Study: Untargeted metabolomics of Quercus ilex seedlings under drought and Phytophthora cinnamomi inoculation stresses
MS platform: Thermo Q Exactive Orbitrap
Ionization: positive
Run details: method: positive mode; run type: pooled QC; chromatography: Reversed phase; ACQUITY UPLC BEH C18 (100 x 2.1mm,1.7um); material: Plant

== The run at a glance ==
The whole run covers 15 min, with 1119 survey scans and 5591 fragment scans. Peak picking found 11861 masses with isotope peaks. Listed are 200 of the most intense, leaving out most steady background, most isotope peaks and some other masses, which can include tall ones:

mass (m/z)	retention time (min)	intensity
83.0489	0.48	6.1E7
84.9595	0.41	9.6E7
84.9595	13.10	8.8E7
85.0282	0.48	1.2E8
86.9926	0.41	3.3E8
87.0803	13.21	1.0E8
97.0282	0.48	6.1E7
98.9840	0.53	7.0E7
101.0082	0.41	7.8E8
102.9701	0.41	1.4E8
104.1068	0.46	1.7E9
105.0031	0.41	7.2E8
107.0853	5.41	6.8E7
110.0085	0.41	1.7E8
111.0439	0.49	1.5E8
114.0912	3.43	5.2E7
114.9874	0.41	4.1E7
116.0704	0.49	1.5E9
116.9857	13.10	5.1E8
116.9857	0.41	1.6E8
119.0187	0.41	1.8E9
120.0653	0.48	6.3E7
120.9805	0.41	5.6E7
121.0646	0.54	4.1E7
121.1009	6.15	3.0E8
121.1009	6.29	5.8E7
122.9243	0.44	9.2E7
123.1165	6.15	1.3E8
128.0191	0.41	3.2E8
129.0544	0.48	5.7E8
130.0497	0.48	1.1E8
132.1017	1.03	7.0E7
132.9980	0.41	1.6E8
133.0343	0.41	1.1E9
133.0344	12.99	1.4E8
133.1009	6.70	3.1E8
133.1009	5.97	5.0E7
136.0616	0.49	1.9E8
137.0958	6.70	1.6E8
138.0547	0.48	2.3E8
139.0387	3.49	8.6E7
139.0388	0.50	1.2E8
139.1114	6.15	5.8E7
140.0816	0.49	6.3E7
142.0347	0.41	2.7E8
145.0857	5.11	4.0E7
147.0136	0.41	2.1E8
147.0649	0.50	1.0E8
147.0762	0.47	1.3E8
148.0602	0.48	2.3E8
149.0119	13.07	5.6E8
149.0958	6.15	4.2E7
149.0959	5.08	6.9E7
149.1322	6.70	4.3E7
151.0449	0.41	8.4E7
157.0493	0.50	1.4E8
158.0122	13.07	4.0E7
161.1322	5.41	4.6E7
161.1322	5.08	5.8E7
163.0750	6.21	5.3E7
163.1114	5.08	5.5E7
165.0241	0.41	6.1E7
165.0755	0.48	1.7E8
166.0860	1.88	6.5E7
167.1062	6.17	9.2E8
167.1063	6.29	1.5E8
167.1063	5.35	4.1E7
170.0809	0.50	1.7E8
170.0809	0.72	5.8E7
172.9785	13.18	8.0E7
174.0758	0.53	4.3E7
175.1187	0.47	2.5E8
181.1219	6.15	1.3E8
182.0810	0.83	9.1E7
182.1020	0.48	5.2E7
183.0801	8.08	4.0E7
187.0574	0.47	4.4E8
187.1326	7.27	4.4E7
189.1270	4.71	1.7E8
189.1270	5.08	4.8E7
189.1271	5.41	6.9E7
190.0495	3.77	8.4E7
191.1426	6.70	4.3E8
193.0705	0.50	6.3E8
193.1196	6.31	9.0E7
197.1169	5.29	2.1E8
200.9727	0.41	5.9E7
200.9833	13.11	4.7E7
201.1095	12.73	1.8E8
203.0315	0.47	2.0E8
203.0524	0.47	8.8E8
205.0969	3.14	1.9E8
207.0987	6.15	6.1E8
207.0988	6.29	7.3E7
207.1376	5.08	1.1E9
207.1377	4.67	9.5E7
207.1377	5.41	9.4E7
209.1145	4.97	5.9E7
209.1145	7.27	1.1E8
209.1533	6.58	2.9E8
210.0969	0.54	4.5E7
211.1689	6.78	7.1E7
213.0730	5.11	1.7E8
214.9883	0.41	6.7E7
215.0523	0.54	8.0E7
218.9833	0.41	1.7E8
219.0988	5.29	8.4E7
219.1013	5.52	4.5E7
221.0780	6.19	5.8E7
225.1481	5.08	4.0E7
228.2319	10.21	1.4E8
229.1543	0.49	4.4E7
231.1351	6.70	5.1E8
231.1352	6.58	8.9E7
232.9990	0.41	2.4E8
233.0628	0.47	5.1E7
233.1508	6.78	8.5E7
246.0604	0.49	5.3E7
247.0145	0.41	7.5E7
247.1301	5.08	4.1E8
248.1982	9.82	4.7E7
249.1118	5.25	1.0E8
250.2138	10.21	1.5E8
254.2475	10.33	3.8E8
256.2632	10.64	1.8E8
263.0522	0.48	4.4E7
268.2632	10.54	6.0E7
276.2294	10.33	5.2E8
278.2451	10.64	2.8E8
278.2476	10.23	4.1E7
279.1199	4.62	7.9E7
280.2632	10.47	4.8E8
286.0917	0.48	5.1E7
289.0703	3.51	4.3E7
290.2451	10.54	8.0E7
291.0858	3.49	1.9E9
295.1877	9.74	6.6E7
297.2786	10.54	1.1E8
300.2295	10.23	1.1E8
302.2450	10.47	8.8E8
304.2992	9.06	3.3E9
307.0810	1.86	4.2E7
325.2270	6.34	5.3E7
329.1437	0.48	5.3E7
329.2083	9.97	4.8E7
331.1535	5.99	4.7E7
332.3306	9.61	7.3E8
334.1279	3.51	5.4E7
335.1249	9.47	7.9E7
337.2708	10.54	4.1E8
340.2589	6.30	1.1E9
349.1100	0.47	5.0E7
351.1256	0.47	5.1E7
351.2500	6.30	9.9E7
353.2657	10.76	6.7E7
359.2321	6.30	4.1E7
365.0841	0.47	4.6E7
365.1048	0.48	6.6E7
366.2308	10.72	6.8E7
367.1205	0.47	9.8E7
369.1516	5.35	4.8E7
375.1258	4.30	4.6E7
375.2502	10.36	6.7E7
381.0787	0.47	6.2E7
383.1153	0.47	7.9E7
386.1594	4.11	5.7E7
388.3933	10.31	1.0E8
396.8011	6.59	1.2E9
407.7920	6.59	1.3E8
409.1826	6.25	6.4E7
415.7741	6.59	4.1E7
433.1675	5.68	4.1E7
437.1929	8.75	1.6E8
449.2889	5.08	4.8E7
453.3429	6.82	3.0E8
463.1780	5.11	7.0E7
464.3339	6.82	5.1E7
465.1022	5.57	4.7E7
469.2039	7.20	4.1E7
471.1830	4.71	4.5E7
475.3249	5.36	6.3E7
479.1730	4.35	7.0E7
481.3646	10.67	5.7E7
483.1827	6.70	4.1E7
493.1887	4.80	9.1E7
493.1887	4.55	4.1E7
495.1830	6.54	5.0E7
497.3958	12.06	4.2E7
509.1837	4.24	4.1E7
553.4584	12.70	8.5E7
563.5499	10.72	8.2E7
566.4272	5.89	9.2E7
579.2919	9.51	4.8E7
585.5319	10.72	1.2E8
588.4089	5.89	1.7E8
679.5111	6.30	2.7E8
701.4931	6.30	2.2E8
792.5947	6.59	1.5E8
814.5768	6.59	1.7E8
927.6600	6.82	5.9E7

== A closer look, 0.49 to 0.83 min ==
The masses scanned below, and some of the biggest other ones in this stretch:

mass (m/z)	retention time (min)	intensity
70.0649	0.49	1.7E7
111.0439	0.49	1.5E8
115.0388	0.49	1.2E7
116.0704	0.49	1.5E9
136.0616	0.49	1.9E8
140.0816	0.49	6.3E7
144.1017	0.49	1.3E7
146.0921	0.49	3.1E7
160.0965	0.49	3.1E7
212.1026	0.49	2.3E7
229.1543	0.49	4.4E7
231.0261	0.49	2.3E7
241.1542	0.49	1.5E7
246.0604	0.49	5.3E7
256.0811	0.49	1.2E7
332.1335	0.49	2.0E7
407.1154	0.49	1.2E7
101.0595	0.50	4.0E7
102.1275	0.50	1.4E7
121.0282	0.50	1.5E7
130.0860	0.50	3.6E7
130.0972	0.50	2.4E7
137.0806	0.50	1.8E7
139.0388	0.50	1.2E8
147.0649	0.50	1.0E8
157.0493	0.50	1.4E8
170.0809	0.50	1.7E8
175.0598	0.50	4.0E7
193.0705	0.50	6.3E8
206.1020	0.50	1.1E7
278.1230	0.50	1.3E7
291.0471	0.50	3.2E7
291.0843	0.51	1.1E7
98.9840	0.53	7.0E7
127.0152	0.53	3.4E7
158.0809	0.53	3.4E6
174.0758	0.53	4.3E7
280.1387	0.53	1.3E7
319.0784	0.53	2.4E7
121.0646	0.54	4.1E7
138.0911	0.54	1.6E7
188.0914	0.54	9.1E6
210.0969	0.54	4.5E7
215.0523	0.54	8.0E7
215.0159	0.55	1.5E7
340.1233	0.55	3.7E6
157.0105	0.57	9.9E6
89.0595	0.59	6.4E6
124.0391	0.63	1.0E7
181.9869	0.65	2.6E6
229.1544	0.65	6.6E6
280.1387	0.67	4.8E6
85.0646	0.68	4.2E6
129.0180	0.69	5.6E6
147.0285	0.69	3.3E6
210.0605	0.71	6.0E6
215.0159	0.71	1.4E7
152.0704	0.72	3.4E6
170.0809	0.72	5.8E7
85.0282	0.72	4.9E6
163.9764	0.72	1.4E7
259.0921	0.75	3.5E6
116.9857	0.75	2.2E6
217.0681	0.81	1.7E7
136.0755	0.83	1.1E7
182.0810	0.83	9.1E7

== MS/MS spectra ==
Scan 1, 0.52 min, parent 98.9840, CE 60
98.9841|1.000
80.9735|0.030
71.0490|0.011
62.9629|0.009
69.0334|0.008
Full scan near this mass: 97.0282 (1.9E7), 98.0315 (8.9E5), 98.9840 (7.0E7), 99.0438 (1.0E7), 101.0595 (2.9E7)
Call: Ion formula H4O4P+; adduct and structure open. Possibly formed in the source.
Peak assignments:
- 80.9735 H2O3P+ loss of H2O
- 98.9841 H4O4P+ precursor

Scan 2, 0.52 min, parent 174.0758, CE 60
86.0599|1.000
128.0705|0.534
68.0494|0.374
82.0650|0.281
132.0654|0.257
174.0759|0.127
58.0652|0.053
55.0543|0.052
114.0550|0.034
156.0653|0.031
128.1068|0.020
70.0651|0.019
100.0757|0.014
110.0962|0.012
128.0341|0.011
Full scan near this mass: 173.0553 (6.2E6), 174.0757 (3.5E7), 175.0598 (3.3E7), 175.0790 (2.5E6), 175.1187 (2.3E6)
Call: [M+H]+ of Oxaceprol (C7H11NO4); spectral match. CC(=O)N1CC(O)CC1C(=O)O.
Peak assignments:
- 58.0652 C3H8N+ loss of C4H4O4
- 68.0494 C4H6N+ loss of C3H6O4
- 86.0599 C4H8NO+ loss of C3H4O3
- 114.0550 C5H8NO2+ loss of C2H4O2
- 128.0705 C6H10NO2+ loss of CH2O2
- 132.0654 C5H10NO3+ loss of C2H2O
- 156.0653 C7H10NO3+ loss of H2O
- 174.0759 C7H12NO4+ precursor

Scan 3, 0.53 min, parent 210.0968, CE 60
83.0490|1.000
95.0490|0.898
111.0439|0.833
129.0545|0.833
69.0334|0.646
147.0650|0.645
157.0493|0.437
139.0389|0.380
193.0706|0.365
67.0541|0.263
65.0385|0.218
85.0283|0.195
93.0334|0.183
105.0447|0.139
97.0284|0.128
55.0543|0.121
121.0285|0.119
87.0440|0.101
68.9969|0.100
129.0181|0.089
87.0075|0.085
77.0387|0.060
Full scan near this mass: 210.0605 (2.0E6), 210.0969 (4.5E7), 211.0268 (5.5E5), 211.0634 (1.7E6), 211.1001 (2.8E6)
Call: Ion formula C7H16NO6+; adduct and structure open.
Peak assignments:
- 55.0543 C4H7+ loss of C3H9NO6
- 65.0385 C5H5+
- 67.0541 C5H7+
- 68.9969 C3HO2+
- 69.0334 C4H5O+
- 77.0387 C6H5+
- 83.0490 C5H7O+
- 85.0283 C4H5O2+
- 87.0075 C3H3O3+
- 87.0440 C4H7O2+ loss of C3H9NO4
- 93.0334 C6H5O+
- 95.0490 C6H7O+
- 97.0284 C5H5O2+
- 111.0439 C6H7O2+
- 121.0285 C7H5O2+
- 129.0181 C5H5O4+
- 129.0545 C6H9O3+
- 139.0389 C7H7O3+
- 147.0650 C6H11O4+ loss of CH5NO2
- 157.0493 C7H9O4+ loss of 2 H2O + NH3
- 193.0706 C7H13O6+ loss of NH3

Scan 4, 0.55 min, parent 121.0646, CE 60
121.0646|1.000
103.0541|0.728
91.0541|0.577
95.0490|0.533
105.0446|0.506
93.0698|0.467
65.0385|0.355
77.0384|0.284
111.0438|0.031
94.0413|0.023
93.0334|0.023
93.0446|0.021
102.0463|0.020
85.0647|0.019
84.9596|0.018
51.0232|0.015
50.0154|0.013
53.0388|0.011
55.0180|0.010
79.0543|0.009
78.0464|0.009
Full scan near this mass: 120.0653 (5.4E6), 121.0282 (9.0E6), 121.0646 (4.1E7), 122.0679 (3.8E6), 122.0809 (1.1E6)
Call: Ion formula C8H9O+; adduct and structure open.
Peak assignments:
- 65.0385 C5H5+ loss of C3H4O
- 77.0384 C6H5+ loss of C2H4O
- 91.0541 C7H7+ loss of CH2O
- 93.0698 C7H9+ loss of CO
- 95.0490 C6H7O+ loss of C2H2
- 103.0541 C8H7+ loss of H2O
- 121.0646 C8H9O+ precursor

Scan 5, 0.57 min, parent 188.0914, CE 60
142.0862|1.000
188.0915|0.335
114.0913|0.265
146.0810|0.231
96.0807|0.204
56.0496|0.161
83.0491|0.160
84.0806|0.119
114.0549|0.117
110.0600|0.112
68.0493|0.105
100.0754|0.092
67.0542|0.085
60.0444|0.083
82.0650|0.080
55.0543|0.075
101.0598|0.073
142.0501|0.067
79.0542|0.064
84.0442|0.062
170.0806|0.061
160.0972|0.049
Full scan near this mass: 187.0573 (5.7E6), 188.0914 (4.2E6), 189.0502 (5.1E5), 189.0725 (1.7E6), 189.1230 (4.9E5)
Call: Ion C8H14NO4+, likely [M+H]+ of C8H13NO4; structure open.
Peak assignments:
- 55.0543 C4H7+ loss of C4H7NO4
- 56.0496 C3H6N+ loss of C5H8O4
- 60.0444 C2H6NO+ loss of C6H8O3
- 67.0542 C5H7+ loss of C3H7NO4
- 68.0493 C4H6N+ loss of C4H8O4
- 79.0542 C6H7+ loss of C2H7NO4
- 82.0650 C5H8N+ loss of C3H6O4
- 83.0491 C5H7O+ loss of C3H7NO3
- 84.0442 C4H6NO+ loss of C4H8O3
- 84.0806 C5H10N+ loss of C3H4O4
- 96.0807 C6H10N+ loss of C2H4O4
- 100.0754 C5H10NO+ loss of C3H4O3
- 101.0598 C5H9O2+ loss of C3H5NO2
- 110.0600 C6H8NO+ loss of C2H6O3
- 114.0549 C5H8NO2+ loss of C3H6O2
- 114.0913 C6H12NO+ loss of C2H2O3
- 142.0501 C6H8NO3+ loss of C2H6O
- 142.0862 C7H12NO2+ loss of CH2O2
- 146.0810 C6H12NO3+ loss of C2H2O
- 160.0972 C7H14NO3+ loss of CO
- 170.0806 C8H12NO3+ loss of H2O
- 188.0915 C8H14NO4+ precursor

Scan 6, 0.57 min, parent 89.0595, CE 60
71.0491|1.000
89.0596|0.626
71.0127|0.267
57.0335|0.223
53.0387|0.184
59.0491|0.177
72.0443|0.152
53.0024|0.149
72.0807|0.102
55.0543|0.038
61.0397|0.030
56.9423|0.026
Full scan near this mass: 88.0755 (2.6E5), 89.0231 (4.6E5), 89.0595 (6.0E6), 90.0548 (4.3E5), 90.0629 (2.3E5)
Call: Ion C4H9O2+, likely [M+H]+ of C4H8O2; structure open.
Candidates for C4H8O2 [M+H]+, with the chance of each:
- isobutanoate, CC(C)C(=O)O (0.35)
- 2-hydroxy-2-methylpropanal, CC(C)(O)C=O (0.06)
- 1-Hydroxybutan-2-one, CCC(=O)CO (0.05)
- but-2-ene-1,4-diol, OCC=CCO (0.04)
- 1,4-Dioxane, C1COCCO1 (0.03)
- none of these (0.47)
Peak assignments:
- 53.0387 C4H5+ loss of 2 H2O
- 57.0335 C3H5O+ loss of CH4O
- 59.0491 C3H7O+ loss of CH2O
- 71.0491 C4H7O+ loss of H2O
- 89.0596 C4H9O2+ precursor

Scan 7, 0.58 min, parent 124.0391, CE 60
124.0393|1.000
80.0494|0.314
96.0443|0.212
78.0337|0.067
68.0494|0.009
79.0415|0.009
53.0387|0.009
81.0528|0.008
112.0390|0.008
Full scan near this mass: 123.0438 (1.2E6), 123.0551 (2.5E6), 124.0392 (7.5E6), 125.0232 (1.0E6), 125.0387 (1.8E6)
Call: C6H5NO2, seen as [M+H]+. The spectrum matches nicotinic acid, O=C(O)c1cccnc1 (MSI level 2). The spectrum does not separate it from Isonicotinic acid (O=C(O)c1ccncc1).
Peak assignments:
- 53.0387 C4H5+ loss of C2HNO2
- 68.0494 C4H6N+ loss of C2O2
- 78.0337 C5H4N+ loss of CH2O2
- 80.0494 C5H6N+ loss of CO2
- 96.0443 C5H6NO+ loss of CO
- 124.0393 C6H6NO2+ precursor

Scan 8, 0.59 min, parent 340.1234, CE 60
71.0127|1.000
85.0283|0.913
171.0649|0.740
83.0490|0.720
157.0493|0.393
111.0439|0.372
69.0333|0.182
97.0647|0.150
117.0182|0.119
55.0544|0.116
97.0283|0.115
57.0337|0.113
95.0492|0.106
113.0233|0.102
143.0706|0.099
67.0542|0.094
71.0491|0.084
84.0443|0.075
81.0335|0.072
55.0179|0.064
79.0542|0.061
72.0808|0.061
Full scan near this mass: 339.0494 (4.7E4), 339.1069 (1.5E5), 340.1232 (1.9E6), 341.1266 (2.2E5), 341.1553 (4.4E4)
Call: Ion C12H22NO10+, likely [M+NH4]+ of C12H18O10; structure open.
Candidates for C12H18O10 [M+NH4]+, with the chance of each:
- Lepidimoic acid, CC1OC(O)C(OC2OC(C(=O)O)=CC(O)C2O)C(O)C1O (0.17)
- CC(O)C(O)C(O)C(C=O)OC1OC(C(=O)O)=CC(O)C1O (0.03)
- none of these (0.80)
Peak assignments:
- 55.0179 C3H3O+
- 55.0544 C4H7+
- 57.0337 C3H5O+
- 67.0542 C5H7+
- 69.0333 C4H5O+
- 71.0127 C3H3O2+
- 71.0491 C4H7O+
- 79.0542 C6H7+
- 81.0335 C5H5O+
- 83.0490 C5H7O+
- 85.0283 C4H5O2+
- 95.0492 C6H7O+
- 97.0283 C5H5O2+
- 97.0647 C6H9O+
- 111.0439 C6H7O2+
- 113.0233 C5H5O3+
- 117.0182 C4H5O4+
- 143.0706 C7H11O3+ loss of C5H11NO7
- 157.0493 C7H9O4+ loss of C5H13NO6
- 171.0649 C8H11O4+ loss of C4H11NO6

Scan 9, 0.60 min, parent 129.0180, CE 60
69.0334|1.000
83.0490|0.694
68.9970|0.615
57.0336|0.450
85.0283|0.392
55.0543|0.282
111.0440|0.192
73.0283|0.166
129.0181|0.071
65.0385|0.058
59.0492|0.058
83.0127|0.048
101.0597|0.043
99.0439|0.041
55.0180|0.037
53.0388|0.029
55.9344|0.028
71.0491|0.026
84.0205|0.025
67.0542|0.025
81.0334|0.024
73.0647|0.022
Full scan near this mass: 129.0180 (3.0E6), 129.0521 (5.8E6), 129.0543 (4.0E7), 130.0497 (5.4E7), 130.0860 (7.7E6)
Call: Ion formula C5H5O4+; adduct and structure open. Possibly formed in the source.
Peak assignments:
- 57.0336 C3H5O+ loss of C2O3
- 68.9970 C3HO2+ loss of C2H4O2
- 73.0283 C3H5O2+ loss of C2O2
- 83.0127 C4H3O2+ loss of CH2O2
- 85.0283 C4H5O2+ loss of CO2
- 129.0181 C5H5O4+ precursor

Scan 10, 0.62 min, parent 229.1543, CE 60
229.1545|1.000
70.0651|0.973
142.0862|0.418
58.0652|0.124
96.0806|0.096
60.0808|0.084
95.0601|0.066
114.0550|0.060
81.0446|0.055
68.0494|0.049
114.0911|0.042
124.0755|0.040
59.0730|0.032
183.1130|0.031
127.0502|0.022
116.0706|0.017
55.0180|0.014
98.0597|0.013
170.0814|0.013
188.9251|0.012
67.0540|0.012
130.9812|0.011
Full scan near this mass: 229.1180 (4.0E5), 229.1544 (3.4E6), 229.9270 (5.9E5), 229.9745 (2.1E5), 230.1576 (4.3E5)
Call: Ion formula C11H21N2O3+; adduct and structure open.
Peak assignments:
- 58.0652 C3H8N+ loss of C8H13NO3
- 60.0808 C3H10N+ loss of C8H11NO3
- 68.0494 C4H6N+ loss of C7H15NO3
- 70.0651 C4H8N+ loss of C7H13NO3
- 81.0446 C4H5N2+ loss of C7H16O3
- 95.0601 C5H7N2+ loss of C6H14O3
- 96.0806 C6H10N+ loss of C5H11NO3
- 114.0550 C5H8NO2+ loss of C6H13NO
- 114.0911 C6H12NO+ loss of C5H9NO2
- 124.0755 C7H10NO+ loss of C4H11NO2
- 142.0862 C7H12NO2+ loss of C4H9NO
- 229.1545 C11H21N2O3+ precursor

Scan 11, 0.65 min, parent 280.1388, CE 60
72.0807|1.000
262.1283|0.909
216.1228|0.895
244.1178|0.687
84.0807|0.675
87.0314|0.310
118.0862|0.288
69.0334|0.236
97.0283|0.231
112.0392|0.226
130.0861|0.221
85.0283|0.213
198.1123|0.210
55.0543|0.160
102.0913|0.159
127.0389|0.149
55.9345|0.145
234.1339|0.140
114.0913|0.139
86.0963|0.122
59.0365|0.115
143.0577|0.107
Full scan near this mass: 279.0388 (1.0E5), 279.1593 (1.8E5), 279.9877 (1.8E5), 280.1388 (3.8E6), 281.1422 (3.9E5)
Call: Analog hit: a known compound | CC(C)(C)C(N)C(=O)OCC(=O)C(O)C(O)C(O)CO | [M+H]+ | delta -14.0157 | -CH2. Ion C11H22NO7+, neutral C11H21NO7. Treat the relationship as a lead only.
Peak assignments:
- 55.0543 C4H7+
- 72.0807 C4H10N+
- 84.0807 C5H10N+ loss of C6H12O7
- 85.0283 C4H5O2+ loss of C7H17NO5
- 86.0963 C5H12N+ loss of C6H10O7
- 97.0283 C5H5O2+
- 102.0913 C5H12NO+ loss of C6H10O6
- 114.0913 C6H12NO+ loss of C5H10O6
- 118.0862 C5H12NO2+ loss of C6H10O5
- 130.0861 C6H12NO2+ loss of C5H10O5
- 198.1123 C10H16NO3+
- 216.1228 C10H18NO4+ loss of CH2O2 + H2O
- 234.1339 C10H20NO5+ loss of CH2O2
- 244.1178 C11H18NO5+ loss of 2 H2O
- 262.1283 C11H20NO6+ loss of H2O

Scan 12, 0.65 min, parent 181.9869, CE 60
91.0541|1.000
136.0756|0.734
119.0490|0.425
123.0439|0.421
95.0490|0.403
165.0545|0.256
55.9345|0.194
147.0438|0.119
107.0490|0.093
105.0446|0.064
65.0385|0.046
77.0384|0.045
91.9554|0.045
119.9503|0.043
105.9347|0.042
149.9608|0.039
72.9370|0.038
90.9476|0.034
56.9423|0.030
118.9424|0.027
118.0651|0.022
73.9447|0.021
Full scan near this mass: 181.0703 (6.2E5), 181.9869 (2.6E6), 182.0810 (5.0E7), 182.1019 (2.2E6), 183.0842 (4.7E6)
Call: Likely inorganic or metal-containing ion. A better scan would help confirm this. The spectrum may be mixed.

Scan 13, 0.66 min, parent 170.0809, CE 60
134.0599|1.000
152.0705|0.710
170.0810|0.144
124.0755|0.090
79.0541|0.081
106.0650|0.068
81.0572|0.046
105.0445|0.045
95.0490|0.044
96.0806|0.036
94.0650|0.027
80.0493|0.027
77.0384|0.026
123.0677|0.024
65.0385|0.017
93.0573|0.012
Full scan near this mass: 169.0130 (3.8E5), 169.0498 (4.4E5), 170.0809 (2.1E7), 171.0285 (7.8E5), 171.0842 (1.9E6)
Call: C8H11NO3, seen as [M+H]+. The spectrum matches pyridoxine, Cc1ncc(CO)c(CO)c1O (MSI level 2).
Peak assignments:
- 77.0384 C6H5+ loss of C2H7NO3
- 79.0541 C6H7+ loss of C2H5NO3
- 80.0493 C5H6N+ loss of C3H6O3
- 94.0650 C6H8N+ loss of C2H4O3
- 96.0806 C6H10N+ loss of C2H2O3
- 106.0650 C7H8N+ loss of CH2O2 + H2O
- 124.0755 C7H10NO+ loss of CH2O2
- 134.0599 C8H8NO+ loss of 2 H2O
- 152.0705 C8H10NO2+ loss of H2O
- 170.0810 C8H12NO3+ precursor

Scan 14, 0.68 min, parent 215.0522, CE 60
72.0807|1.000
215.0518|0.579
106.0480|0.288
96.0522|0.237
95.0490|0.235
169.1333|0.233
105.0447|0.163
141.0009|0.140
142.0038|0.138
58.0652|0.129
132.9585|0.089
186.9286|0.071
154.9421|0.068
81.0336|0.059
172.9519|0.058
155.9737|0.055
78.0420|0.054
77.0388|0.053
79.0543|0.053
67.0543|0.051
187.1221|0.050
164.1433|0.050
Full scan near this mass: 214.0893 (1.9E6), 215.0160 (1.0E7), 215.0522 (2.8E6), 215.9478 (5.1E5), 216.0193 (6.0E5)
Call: Ion formula C7H12NaO6+; adduct and structure open. A better scan would help confirm this. The spectrum may be mixed.

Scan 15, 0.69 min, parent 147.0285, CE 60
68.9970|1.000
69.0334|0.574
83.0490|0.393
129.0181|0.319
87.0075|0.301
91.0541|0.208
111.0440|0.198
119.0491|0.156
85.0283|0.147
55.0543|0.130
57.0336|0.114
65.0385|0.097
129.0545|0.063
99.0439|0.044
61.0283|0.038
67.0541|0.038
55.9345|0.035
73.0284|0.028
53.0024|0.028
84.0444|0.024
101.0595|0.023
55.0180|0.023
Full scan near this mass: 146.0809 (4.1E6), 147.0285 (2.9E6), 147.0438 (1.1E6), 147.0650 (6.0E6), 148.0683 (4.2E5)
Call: Ion C5H7O5+, likely [M+H]+ of C5H6O5; structure open.
Candidates for C5H6O5 [M+H]+, with the chance of each:
- 3-hydroxypent-2-enedioic acid, O=C(O)C=C(O)CC(=O)O (0.29)
- 2-hydroxy-2-methyl-1,3-dioxane-4,6-dione, CC1(O)OC(=O)CC(=O)O1 (0.04)
- none of these (0.67)
Peak assignments:
- 57.0336 C3H5O+ loss of C2H2O4
- 68.9970 C3HO2+ loss of C2H6O3
- 69.0334 C4H5O+ loss of CH2O4
- 85.0283 C4H5O2+ loss of CH2O3
- 87.0075 C3H3O3+ loss of C2H4O2
- 129.0181 C5H5O4+ loss of H2O

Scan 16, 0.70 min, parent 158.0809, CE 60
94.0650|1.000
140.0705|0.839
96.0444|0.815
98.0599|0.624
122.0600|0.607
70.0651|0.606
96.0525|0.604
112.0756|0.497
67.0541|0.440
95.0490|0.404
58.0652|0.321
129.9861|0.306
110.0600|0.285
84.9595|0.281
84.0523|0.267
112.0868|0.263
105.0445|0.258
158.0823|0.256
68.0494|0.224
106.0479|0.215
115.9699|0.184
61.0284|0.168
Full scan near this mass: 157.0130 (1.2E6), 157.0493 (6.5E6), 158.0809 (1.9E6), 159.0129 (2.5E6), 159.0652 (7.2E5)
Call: Ion C7H12NO3+, likely [M+H]+ of C7H11NO3; structure open.
Peak assignments:
- 58.0652 C3H8N+ loss of C4H4O3
- 61.0284 C2H5O2+ loss of C5H7NO
- 67.0541 C5H7+ loss of C2H5NO3
- 68.0494 C4H6N+ loss of C3H6O3
- 70.0651 C4H8N+ loss of C3H4O3
- 94.0650 C6H8N+ loss of CH2O2 + H2O
- 95.0490 C6H7O+ loss of CH5NO2
- 96.0444 C5H6NO+ loss of C2H6O2
- 98.0599 C5H8NO+ loss of C2H4O2
- 110.0600 C6H8NO+ loss of CH4O2
- 112.0756 C6H10NO+ loss of CH2O2
- 122.0600 C7H8NO+ loss of 2 H2O
- 140.0705 C7H10NO2+ loss of H2O
- 158.0823 C7H12NO3+ precursor

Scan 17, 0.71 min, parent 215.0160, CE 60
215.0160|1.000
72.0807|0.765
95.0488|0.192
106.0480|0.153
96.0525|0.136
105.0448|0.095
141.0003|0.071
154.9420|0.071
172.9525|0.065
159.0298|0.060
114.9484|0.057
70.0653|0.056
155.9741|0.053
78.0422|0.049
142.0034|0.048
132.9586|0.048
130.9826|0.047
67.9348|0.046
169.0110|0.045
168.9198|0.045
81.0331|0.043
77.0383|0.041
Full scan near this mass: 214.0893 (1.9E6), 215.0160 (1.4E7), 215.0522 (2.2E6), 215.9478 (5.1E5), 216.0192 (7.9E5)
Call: Ion formula C6H8NaO7+; adduct and structure open. Another ion of the same compound would help confirm this.

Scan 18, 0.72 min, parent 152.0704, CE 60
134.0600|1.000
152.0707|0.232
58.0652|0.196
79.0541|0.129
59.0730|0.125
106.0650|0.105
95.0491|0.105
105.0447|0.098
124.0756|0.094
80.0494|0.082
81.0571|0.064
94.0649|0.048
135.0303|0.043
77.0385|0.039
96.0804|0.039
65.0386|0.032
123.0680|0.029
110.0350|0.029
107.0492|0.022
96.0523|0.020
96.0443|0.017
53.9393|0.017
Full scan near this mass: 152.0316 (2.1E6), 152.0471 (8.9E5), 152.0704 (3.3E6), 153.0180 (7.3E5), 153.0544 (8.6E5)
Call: Appears at about the same time as scan 13, and the two masses fit one molecule, C8H11NO3, as [M+H]+ there and [M+H-H2O]+ here. The ion is then C8H10NO2+.
Peak assignments:
- 79.0541 C6H7+ loss of C2H3NO2
- 80.0494 C5H6N+ loss of C3H4O2
- 94.0649 C6H8N+ loss of C2H2O2
- 95.0491 C6H7O+ loss of C2H3NO
- 106.0650 C7H8N+ loss of CH2O2
- 124.0756 C7H10NO+ loss of CO
- 134.0600 C8H8NO+ loss of H2O
- 152.0707 C8H10NO2+ precursor

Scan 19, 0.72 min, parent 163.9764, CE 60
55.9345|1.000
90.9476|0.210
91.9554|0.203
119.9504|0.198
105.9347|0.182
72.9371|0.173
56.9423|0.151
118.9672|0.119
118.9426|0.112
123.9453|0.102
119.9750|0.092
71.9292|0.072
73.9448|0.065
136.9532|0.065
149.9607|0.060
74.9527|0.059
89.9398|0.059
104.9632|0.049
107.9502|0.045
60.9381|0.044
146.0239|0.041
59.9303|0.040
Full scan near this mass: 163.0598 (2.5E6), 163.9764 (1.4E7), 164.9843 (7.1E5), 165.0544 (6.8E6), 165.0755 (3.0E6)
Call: Likely inorganic or metal-containing ion.

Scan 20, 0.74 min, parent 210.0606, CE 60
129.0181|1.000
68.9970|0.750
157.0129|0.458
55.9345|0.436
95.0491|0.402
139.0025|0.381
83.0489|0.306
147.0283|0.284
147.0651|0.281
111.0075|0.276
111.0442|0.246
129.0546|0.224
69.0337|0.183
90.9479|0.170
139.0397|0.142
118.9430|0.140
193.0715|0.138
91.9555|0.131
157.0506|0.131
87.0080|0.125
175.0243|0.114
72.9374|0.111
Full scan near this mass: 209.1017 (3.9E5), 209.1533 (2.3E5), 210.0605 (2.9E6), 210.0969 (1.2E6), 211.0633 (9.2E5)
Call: Mass differences fit H2O + NH3 to 175.0243. By mass alone: 157.0506 C8H5N4+, 147.0651 C6H11O4+, 147.0283 C5H7O5+. No confident formula. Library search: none.

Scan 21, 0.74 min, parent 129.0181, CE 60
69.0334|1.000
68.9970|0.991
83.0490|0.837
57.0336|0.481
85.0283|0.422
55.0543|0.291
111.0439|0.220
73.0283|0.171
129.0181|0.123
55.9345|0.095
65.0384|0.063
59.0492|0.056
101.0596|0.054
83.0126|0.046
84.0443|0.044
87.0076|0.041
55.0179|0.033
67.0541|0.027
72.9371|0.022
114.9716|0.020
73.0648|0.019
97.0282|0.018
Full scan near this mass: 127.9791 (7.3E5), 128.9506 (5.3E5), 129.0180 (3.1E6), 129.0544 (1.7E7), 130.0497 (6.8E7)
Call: Elutes with scan 15, and together they fit one molecule, C5H6O5, as [M+H]+ there and [M+H-H2O]+ here. That would make the ion C5H5O4+.
Candidates for C5H4O4 [M+H]+, with the chance of each:
- O=c1cc(O)occ1O (in silico) (0.17)
- 4,6-dihydroxypyran-2-one, O=c1cc(O)cc(O)o1 (0.05)
- 3,5-dihydroxypyran-2-one, O=c1occ(O)cc1O (0.05)
- none of these (0.73)
Peak assignments:
- 57.0336 C3H5O+ loss of C2O3
- 68.9970 C3HO2+ loss of C2H4O2
- 73.0283 C3H5O2+ loss of C2O2
- 83.0126 C4H3O2+ loss of CH2O2
- 85.0283 C4H5O2+ loss of CO2
- 87.0076 C3H3O3+ loss of C2H2O
- 129.0181 C5H5O4+ precursor

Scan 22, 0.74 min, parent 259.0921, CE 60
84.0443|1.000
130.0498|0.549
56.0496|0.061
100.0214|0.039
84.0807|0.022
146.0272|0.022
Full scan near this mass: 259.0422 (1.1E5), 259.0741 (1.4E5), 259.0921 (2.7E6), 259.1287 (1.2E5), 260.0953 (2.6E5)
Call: Ion formula C10H15N2O6+; adduct and structure open.
Peak assignments:
- 56.0496 C3H6N+
- 84.0443 C4H6NO+ loss of C6H9NO5
- 130.0498 C5H8NO3+ loss of C5H7NO3

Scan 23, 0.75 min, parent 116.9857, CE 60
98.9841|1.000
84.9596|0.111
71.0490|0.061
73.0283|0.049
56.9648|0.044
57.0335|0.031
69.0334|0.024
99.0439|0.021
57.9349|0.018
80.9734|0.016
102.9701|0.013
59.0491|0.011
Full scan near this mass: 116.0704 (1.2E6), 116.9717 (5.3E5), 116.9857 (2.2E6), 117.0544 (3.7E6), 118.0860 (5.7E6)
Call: Likely inorganic or metal-containing ion. The spectrum may be mixed.

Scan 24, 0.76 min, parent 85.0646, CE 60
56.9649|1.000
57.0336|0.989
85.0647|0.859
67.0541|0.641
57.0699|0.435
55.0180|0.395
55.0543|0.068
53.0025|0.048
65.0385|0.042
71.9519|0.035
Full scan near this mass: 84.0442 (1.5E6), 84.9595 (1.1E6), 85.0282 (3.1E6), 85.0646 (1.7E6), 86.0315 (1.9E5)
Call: Ion C5H9O+, likely [M+H]+ of C5H8O; structure open. The spectrum may be mixed.
Candidates, with the chance of each:
- Cyclopentanone, O=C1CCCC1 as [M+H]+ (0.05)
- 4-pentenal, C=CCCC=O as [M+H]+ (0.05)
- 3-Hydroxy-2-pentanone, CCC(O)C(C)=O as [M+H-H2O]+ (0.05)
- none of these (0.85)
Peak assignments:
- 55.0180 C3H3O+ loss of C2H6
- 55.0543 C4H7+ loss of CH2O
- 57.0336 C3H5O+ loss of C2H4
- 57.0699 C4H9+ loss of CO
- 67.0541 C5H7+ loss of H2O
- 85.0647 C5H9O+ precursor

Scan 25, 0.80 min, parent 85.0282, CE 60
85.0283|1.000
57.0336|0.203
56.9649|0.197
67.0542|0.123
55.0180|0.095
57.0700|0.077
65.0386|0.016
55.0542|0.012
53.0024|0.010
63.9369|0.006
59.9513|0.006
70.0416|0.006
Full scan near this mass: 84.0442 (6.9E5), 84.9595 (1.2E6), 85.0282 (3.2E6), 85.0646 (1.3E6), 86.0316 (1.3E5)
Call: Ion C4H5O2+, likely [M+H]+ of C4H4O2; structure open.

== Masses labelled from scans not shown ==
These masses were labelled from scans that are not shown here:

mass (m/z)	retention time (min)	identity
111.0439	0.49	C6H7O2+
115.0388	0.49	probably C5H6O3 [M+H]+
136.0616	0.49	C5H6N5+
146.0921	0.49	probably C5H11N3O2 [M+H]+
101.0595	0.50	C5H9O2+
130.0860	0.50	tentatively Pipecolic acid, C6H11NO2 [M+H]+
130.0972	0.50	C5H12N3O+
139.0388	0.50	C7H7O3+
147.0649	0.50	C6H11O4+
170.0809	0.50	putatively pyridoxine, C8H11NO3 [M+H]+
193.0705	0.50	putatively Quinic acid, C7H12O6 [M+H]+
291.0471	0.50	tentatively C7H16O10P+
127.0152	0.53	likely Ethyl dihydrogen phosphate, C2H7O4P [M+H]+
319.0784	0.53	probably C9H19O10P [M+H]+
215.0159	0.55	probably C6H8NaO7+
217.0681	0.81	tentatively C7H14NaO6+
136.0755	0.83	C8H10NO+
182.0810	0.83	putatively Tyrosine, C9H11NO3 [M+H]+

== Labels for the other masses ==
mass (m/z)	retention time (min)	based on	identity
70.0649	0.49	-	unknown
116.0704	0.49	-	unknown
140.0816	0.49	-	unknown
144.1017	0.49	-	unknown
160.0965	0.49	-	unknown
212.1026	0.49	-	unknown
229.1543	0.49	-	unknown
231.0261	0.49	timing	probably [M+K]+ of the molecule that gives 193.0705 (putatively Quinic acid)
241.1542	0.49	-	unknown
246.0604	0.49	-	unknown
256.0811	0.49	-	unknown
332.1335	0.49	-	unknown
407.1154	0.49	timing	probably [2M+Na]+ of the molecule that gives 193.0705 (putatively Quinic acid)
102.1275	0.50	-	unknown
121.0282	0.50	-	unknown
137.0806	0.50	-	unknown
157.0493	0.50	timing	probably [M+H-2H2O]+ of the molecule that gives 193.0705 (putatively Quinic acid)
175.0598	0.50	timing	probably [M+H-H2O]+ of the molecule that gives 193.0705 (putatively Quinic acid)
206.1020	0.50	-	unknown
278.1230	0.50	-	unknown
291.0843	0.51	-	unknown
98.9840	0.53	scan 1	probably H4O4P+
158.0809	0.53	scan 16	probably C7H11NO3 [M+H]+
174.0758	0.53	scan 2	putatively Oxaceprol, C7H11NO4 [M+H]+
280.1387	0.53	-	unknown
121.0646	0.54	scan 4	C8H9O+
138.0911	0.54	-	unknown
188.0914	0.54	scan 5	probably C8H13NO4 [M+H]+
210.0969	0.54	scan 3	C7H16NO6+
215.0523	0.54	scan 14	probably C7H12NaO6+ (the spectrum may be mixed)
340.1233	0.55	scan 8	probably C12H18O10 [M+NH4]+
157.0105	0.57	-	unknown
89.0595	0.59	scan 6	probably C4H8O2 [M+H]+
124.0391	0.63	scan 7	putatively nicotinic acid or an isomer, C6H5NO2 [M+H]+
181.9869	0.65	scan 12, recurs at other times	probably an inorganic or metal-containing ion (perhaps background, or a peak's tail)
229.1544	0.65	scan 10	C11H21N2O3+
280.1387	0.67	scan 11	probably C11H21NO7 [M+H]+
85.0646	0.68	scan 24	probably C5H8O [M+H]+ (the spectrum may be mixed)
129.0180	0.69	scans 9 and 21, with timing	probably [M+H-H2O]+ of the molecule that gives 147.0285 (C5H6O5)
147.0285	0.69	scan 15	probably C5H6O5 [M+H]+
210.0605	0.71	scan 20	unknown
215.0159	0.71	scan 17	probably C6H8NaO7+
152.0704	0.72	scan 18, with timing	probably [M+H-H2O]+ of the molecule that gives 170.0809 (putatively pyridoxine)
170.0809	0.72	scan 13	putatively pyridoxine, C8H11NO3 [M+H]+
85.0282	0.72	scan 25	probably C4H4O2 [M+H]+
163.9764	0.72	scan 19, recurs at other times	probably an inorganic or metal-containing ion (perhaps background, or a peak's tail)
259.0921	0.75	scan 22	C10H15N2O6+
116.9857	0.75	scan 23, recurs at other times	probably an inorganic or metal-containing ion (perhaps background, or a peak's tail)

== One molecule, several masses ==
- At 0.50 min, 5 masses probably come from one molecule, putatively Quinic acid (C7H12O6): 193.0705 [M+H]+, 231.0261 [M+K]+, 175.0598 [M+H-H2O]+, 157.0493 [M+H-2H2O]+ and 407.1154 [2M+Na]+.
- At 0.69 min, 2 masses probably come from one molecule, C5H6O5: 147.0285 [M+H]+ and 129.0180 [M+H-H2O]+.
- At 0.72 min, 2 masses probably come from one molecule, putatively pyridoxine (C8H11NO3): 170.0809 [M+H]+ and 152.0704 [M+H-H2O]+.